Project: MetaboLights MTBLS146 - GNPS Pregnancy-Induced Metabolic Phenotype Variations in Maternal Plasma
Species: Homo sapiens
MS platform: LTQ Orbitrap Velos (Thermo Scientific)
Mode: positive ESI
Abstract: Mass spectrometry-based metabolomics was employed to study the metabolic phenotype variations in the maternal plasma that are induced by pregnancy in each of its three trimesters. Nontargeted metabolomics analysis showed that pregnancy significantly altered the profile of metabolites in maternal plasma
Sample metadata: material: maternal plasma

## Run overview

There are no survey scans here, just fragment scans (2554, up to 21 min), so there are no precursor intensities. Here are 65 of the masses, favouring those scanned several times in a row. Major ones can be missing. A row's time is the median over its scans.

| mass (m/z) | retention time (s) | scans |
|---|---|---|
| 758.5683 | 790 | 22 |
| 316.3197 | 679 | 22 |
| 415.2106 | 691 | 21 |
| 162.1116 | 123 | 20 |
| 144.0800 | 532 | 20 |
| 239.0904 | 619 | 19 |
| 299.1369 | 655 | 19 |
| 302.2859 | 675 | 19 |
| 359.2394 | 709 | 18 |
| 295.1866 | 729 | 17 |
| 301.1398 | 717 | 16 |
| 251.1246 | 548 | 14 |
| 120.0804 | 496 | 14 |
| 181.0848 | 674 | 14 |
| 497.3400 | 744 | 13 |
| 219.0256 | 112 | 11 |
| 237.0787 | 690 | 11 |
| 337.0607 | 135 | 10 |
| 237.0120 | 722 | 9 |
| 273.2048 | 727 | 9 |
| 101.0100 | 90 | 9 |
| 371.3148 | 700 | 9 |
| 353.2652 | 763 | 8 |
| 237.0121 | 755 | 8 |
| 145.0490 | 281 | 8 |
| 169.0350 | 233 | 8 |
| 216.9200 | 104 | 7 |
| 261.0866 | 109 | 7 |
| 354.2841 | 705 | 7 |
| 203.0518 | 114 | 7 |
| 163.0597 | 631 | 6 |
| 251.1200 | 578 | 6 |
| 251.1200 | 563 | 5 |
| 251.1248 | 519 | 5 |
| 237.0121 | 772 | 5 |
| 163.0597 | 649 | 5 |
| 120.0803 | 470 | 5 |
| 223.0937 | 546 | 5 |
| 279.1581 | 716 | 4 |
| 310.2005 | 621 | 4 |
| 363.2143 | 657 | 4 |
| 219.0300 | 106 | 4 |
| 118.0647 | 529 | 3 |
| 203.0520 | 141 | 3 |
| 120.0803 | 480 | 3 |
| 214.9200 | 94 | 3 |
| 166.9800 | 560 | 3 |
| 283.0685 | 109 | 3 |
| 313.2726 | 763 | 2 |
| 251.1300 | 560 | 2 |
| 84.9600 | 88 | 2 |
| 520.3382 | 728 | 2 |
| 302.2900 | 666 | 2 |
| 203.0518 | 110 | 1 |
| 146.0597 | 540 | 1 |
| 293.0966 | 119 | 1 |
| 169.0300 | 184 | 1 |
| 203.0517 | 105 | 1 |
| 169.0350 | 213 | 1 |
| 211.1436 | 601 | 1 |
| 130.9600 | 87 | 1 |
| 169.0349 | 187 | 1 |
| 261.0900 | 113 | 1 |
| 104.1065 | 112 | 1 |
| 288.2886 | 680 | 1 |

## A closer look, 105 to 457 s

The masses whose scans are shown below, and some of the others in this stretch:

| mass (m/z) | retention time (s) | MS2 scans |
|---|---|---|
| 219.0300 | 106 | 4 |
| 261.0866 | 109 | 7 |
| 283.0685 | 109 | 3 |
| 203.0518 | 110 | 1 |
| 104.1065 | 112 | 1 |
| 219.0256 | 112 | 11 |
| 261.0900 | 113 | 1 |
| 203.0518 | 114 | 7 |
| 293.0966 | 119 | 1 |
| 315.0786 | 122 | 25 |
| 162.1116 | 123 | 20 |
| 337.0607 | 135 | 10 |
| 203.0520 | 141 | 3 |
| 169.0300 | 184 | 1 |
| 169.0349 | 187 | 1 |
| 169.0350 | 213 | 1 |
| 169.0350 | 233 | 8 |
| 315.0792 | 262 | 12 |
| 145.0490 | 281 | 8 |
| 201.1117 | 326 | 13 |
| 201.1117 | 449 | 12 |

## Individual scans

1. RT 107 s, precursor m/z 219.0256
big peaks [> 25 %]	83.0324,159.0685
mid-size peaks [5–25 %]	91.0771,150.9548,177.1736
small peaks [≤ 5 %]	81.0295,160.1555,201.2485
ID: Reads as inorganic or metal-containing ion. A better scan would help confirm this.

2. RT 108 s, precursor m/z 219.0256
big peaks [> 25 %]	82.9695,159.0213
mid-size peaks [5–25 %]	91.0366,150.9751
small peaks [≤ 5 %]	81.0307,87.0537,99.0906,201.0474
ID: Reads as inorganic or metal-containing ion. A better scan would help confirm this.

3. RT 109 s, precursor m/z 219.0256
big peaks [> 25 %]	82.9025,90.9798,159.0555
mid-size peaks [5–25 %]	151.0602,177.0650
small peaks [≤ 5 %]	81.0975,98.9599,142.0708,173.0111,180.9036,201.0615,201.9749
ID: Reads as inorganic or metal-containing ion. A better scan would help confirm this.

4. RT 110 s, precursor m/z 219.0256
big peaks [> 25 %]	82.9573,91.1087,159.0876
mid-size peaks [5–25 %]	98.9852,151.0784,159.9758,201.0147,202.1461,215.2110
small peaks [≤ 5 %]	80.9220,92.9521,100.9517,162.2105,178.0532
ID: Reads as inorganic or metal-containing ion. A better scan would help confirm this.

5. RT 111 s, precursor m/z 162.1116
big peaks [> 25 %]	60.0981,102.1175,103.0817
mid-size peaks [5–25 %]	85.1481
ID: Tentative composition C7H16NO3+. A better scan would help confirm this. Some main peaks are unassigned, so the spectrum may be mixed.

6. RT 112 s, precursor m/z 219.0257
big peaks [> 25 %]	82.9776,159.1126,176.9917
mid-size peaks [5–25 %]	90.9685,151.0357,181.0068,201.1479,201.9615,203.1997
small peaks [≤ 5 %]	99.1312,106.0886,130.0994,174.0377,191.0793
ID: Reads as inorganic or metal-containing ion. A better scan would help confirm this.

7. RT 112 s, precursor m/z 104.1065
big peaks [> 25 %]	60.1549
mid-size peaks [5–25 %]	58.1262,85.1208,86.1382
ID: Tentative composition C5H14NO+. Some main peaks are unassigned, so the spectrum may be mixed.

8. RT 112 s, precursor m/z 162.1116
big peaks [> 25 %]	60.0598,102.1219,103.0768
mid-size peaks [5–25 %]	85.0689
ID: Tentative composition C7H16NO3+. Some main peaks are unassigned, so the spectrum may be mixed.

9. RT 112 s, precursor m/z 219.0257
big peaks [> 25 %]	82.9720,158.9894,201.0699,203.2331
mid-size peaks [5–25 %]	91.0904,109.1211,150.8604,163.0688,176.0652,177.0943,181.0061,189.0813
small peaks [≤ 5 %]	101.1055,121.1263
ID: Reads as inorganic or metal-containing ion. A better scan would help confirm this.

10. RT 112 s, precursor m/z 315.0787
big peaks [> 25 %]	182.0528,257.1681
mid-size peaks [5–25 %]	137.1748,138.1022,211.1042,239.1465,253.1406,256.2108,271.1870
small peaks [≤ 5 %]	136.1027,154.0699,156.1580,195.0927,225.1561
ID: The ion is C10H16N2NaO8+. A better scan would help confirm this. Some main peaks are unassigned, so the spectrum may be mixed.

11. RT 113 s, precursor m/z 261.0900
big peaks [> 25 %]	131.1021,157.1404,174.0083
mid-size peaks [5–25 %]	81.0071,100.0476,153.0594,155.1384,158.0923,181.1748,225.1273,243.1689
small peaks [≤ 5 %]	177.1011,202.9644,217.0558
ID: Tentative composition C8H18N2NaO4S+. A better scan would help confirm this. Some main peaks are unassigned, so the spectrum may be mixed.

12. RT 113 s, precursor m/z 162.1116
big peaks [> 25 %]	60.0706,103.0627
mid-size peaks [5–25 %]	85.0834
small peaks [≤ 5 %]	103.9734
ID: Tentative composition C7H16NO3+. Some main peaks are unassigned, so the spectrum may be mixed.

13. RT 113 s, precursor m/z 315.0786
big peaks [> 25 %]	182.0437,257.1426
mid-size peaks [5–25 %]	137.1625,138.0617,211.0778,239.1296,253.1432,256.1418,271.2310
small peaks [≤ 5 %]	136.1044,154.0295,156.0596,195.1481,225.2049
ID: The ion is C10H16N2NaO8+. A better scan would help confirm this. Some main peaks are unassigned, so the spectrum may be mixed.

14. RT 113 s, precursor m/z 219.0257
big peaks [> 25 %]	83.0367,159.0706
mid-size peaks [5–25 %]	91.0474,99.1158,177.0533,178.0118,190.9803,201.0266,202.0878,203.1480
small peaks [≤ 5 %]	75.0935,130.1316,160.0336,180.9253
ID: Reads as inorganic or metal-containing ion. A better scan would help confirm this.

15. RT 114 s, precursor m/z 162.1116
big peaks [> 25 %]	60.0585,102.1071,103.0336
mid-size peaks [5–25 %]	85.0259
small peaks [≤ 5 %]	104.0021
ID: Tentative composition C7H16NO3+. A better scan would help confirm this. Some main peaks are unassigned, so the spectrum may be mixed.

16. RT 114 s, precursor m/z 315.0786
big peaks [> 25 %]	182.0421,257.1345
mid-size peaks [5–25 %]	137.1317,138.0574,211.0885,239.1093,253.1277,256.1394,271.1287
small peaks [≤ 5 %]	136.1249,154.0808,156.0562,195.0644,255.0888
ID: Tentative composition C10H16N2NaO8+. A better scan would help confirm this. Some main peaks are unassigned, so the spectrum may be mixed.

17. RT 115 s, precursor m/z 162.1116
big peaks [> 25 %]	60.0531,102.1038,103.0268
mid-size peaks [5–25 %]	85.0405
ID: The ion is C7H16NO3+. A better scan would help confirm this.

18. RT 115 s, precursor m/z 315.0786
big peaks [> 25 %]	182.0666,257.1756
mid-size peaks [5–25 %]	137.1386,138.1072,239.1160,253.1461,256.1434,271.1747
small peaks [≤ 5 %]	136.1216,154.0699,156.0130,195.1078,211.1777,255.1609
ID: Tentative composition C10H16N2NaO8+. A better scan would help confirm this. Some main peaks are unassigned, so the spectrum may be mixed.

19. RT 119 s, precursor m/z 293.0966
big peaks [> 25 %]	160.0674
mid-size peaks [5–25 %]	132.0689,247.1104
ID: The ion is C10H17N2O8+. A better scan would help confirm this.

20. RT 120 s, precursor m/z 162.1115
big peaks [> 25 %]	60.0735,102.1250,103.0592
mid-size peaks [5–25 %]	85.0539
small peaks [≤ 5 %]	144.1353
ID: Tentative composition C7H16NO3+. A better scan would help confirm this. Some main peaks are unassigned, so the spectrum may be mixed.

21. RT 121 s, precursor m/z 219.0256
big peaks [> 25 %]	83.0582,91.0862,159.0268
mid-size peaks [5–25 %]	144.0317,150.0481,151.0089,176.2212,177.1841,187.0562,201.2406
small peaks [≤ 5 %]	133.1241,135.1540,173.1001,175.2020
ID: Reads as inorganic or metal-containing ion. A better scan would help confirm this.

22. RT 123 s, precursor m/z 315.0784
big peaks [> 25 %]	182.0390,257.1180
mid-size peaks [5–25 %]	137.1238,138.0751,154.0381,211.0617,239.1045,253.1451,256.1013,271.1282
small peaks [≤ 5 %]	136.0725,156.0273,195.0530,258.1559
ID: Tentative composition C10H16N2NaO8+. A better scan would help confirm this. Some main peaks are unassigned, so the spectrum may be mixed.

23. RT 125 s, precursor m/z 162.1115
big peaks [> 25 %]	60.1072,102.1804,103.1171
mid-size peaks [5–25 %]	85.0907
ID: Tentative composition C7H16NO3+. This ion alone may not settle the call. Some main peaks are unassigned, so the spectrum may be mixed.

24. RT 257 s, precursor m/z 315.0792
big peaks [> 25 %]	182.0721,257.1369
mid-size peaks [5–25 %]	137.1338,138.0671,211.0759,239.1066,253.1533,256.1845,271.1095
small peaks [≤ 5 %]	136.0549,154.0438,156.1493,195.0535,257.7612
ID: Tentative composition C10H16N2NaO8+. A better scan would help confirm this. Some main peaks are unassigned, so the spectrum may be mixed.

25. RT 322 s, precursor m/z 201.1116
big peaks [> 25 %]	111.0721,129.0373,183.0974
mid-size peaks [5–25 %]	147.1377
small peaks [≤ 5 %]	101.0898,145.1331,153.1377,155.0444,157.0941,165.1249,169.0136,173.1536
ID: Tentative composition C10H17O4+. A better scan would help confirm this. Some main peaks are unassigned, so the spectrum may be mixed.

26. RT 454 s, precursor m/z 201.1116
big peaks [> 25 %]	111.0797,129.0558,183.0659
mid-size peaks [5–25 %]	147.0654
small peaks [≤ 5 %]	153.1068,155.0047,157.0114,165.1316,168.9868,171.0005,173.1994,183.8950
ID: Tentative composition C10H17O4+. A better scan would help confirm this.
Fragment ions:
- 111.0797 C7H11O+ (loss of C3H6O3)
- 129.0558 C6H9O3+ (loss of C4H8O)
- 147.0654 C6H11O4+ (loss of C4H6)

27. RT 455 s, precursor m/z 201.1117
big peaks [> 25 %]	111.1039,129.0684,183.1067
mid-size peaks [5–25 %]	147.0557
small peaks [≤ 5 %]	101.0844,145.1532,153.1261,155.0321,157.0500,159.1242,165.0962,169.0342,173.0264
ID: Tentative composition C10H17O4+. A better scan would help confirm this. Some main peaks are unassigned, so the spectrum may be mixed.

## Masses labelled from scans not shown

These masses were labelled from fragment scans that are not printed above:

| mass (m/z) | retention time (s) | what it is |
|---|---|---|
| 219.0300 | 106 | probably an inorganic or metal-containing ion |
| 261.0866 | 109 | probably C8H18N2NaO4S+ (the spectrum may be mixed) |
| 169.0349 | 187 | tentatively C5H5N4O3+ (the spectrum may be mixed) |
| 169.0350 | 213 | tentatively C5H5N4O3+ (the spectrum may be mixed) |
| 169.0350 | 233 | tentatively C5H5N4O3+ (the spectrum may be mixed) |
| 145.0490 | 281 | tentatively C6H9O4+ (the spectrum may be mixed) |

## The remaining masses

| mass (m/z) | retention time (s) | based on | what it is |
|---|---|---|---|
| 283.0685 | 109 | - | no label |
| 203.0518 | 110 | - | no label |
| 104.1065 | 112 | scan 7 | tentatively C5H14NO+ (the spectrum may be mixed) |
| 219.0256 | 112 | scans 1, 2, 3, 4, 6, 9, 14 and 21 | probably an inorganic or metal-containing ion |
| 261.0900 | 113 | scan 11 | tentatively C8H18N2NaO4S+ (the spectrum may be mixed) |
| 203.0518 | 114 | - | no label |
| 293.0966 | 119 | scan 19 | probably C10H17N2O8+ |
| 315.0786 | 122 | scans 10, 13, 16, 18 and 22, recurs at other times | probably C10H16N2NaO8+ (the spectrum may be mixed) (perhaps background, or a peak's tail) |
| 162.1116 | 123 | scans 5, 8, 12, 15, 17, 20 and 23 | tentatively C7H16NO3+ (the spectrum may be mixed) |
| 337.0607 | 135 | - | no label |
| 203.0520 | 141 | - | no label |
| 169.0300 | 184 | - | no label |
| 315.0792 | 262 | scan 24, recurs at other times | tentatively C10H16N2NaO8+ (the spectrum may be mixed) (perhaps background, or a peak's tail) |
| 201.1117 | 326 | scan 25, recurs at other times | tentatively C10H17O4+ (the spectrum may be mixed) (perhaps background, or a peak's tail) |
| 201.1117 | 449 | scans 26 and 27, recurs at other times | tentatively C10H17O4+ (perhaps background, or a peak's tail) |